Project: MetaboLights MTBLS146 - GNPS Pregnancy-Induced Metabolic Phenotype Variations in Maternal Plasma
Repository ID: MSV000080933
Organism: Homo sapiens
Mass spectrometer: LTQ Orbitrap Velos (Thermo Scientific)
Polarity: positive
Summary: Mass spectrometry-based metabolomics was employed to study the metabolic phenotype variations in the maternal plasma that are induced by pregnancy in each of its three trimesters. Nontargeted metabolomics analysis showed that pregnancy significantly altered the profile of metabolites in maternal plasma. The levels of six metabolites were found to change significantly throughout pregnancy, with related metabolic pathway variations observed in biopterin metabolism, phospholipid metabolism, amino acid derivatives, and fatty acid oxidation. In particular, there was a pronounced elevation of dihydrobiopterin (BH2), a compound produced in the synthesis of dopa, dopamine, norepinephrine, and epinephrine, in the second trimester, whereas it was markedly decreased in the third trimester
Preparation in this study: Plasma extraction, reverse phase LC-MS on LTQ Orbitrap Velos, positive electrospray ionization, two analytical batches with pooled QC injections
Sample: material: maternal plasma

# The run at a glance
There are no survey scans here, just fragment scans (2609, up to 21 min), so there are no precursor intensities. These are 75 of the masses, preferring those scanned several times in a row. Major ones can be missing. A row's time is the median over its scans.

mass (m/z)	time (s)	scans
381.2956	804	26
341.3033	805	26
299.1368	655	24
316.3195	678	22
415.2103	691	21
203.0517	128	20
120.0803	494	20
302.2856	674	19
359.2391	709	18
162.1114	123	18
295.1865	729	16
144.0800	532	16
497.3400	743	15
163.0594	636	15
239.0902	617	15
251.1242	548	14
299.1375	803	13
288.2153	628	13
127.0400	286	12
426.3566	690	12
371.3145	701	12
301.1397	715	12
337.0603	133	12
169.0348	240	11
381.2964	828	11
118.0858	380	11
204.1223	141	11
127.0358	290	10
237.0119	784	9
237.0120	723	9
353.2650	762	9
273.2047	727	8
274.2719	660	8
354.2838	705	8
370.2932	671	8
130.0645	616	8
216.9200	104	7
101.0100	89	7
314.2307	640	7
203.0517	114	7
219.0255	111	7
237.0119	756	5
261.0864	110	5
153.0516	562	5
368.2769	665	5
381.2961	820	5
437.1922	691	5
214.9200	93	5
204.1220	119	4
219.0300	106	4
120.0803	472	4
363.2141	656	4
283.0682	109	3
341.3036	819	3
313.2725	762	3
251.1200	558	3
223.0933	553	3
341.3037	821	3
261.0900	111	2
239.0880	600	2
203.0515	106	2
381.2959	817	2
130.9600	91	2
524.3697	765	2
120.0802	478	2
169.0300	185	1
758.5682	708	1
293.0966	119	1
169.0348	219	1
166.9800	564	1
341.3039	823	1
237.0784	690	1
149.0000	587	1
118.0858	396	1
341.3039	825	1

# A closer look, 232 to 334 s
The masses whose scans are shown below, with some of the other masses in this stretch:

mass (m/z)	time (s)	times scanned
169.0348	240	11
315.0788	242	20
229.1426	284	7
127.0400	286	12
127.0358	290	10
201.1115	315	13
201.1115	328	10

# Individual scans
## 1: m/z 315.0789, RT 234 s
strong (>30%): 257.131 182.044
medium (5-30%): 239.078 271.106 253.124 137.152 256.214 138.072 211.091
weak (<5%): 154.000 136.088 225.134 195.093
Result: Ion formula probably C10H16N2NaO8+. This scan alone may not settle the call. Some main peaks are unassigned, so the spectrum may be mixed.

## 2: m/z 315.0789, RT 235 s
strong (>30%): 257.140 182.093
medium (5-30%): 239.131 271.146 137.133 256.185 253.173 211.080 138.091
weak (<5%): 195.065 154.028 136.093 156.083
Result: Ion formula probably C10H16N2NaO8+. This scan alone may not settle the call. Some main peaks are unassigned, so the spectrum may be mixed.

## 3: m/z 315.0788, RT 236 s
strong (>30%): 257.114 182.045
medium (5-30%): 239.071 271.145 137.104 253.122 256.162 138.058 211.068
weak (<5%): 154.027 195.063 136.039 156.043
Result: Ion formula probably C10H16N2NaO8+. Some main peaks are unassigned, so the spectrum may be mixed.

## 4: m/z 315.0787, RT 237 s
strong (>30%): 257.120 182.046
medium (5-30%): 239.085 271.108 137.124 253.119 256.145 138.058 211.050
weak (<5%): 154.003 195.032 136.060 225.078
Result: Ion formula probably C10H16N2NaO8+. This scan alone may not settle the call. Some main peaks are unassigned, so the spectrum may be mixed.

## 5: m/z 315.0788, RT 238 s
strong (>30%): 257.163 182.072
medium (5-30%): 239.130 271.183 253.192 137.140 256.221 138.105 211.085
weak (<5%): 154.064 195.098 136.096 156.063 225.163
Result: Ion formula probably C10H16N2NaO8+. This scan alone may not settle the call. Some main peaks are unassigned, so the spectrum may be mixed.

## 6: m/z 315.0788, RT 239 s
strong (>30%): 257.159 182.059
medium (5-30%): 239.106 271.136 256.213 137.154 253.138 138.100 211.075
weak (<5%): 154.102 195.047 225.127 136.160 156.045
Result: Ion formula probably C10H16N2NaO8+. This scan alone may not settle the call. Some main peaks are unassigned, so the spectrum may be mixed.

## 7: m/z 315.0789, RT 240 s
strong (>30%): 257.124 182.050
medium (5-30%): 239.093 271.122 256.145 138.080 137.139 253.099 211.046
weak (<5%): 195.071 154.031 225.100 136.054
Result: The ion is C10H16N2NaO8+. This scan alone may not settle the call. Some main peaks are unassigned, so the spectrum may be mixed.

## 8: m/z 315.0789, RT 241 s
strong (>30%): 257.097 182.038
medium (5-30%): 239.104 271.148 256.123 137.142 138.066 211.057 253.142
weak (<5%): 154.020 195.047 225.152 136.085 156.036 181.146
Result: Ion formula probably C10H16N2NaO8+. This scan alone may not settle the call. Some main peaks are unassigned, so the spectrum may be mixed.

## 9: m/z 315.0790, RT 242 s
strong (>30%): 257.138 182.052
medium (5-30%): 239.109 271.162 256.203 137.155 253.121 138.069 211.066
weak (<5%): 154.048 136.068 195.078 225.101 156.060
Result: The ion is C10H16N2NaO8+. This scan alone may not settle the call. Some main peaks are unassigned, so the spectrum may be mixed.

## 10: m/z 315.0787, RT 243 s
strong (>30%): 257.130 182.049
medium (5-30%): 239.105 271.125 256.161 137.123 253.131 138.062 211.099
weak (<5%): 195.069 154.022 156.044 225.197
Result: Ion formula probably C10H16N2NaO8+. This scan alone may not settle the call. Some main peaks are unassigned, so the spectrum may be mixed.

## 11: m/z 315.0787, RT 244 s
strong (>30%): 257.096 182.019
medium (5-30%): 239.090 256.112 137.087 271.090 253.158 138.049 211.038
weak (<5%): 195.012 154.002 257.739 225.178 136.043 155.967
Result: Ion formula probably C10H16N2NaO8+. This scan alone may not settle the call. Some main peaks are unassigned, so the spectrum may be mixed.

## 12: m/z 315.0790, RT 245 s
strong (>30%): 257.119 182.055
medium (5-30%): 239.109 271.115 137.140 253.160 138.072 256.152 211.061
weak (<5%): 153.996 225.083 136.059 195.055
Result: The ion is C10H16N2NaO8+. This scan alone may not settle the call. Some main peaks are unassigned, so the spectrum may be mixed.

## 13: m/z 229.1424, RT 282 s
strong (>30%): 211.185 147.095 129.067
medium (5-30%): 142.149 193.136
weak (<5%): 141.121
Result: Ion formula probably C12H21O4+. This scan alone may not settle the call. Some main peaks are unassigned, so the spectrum may be mixed.

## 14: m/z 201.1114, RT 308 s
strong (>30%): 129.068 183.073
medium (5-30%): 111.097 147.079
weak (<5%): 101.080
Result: Ion formula probably C10H17O4+. This scan alone may not settle the call. Some main peaks are unassigned, so the spectrum may be mixed.

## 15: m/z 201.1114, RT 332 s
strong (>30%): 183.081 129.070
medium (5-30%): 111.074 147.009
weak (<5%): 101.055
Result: Ion formula probably C10H17O4+. This scan alone may not settle the call. Some main peaks are unassigned, so the spectrum may be mixed.

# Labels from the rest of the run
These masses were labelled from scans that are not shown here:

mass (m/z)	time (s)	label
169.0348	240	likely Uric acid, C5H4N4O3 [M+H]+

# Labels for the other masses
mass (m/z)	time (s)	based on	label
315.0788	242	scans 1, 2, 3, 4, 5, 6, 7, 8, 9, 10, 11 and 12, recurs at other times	tentatively C10H16N2NaO8+ (the spectrum may be mixed) (perhaps background, or a peak's tail)
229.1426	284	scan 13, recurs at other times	tentatively C12H21O4+ (the spectrum may be mixed) (perhaps background, or a peak's tail)
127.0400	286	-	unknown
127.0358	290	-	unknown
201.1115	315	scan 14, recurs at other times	tentatively C10H17O4+ (the spectrum may be mixed) (perhaps background, or a peak's tail)
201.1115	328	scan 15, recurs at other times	tentatively C10H17O4+ (the spectrum may be mixed) (perhaps background, or a peak's tail)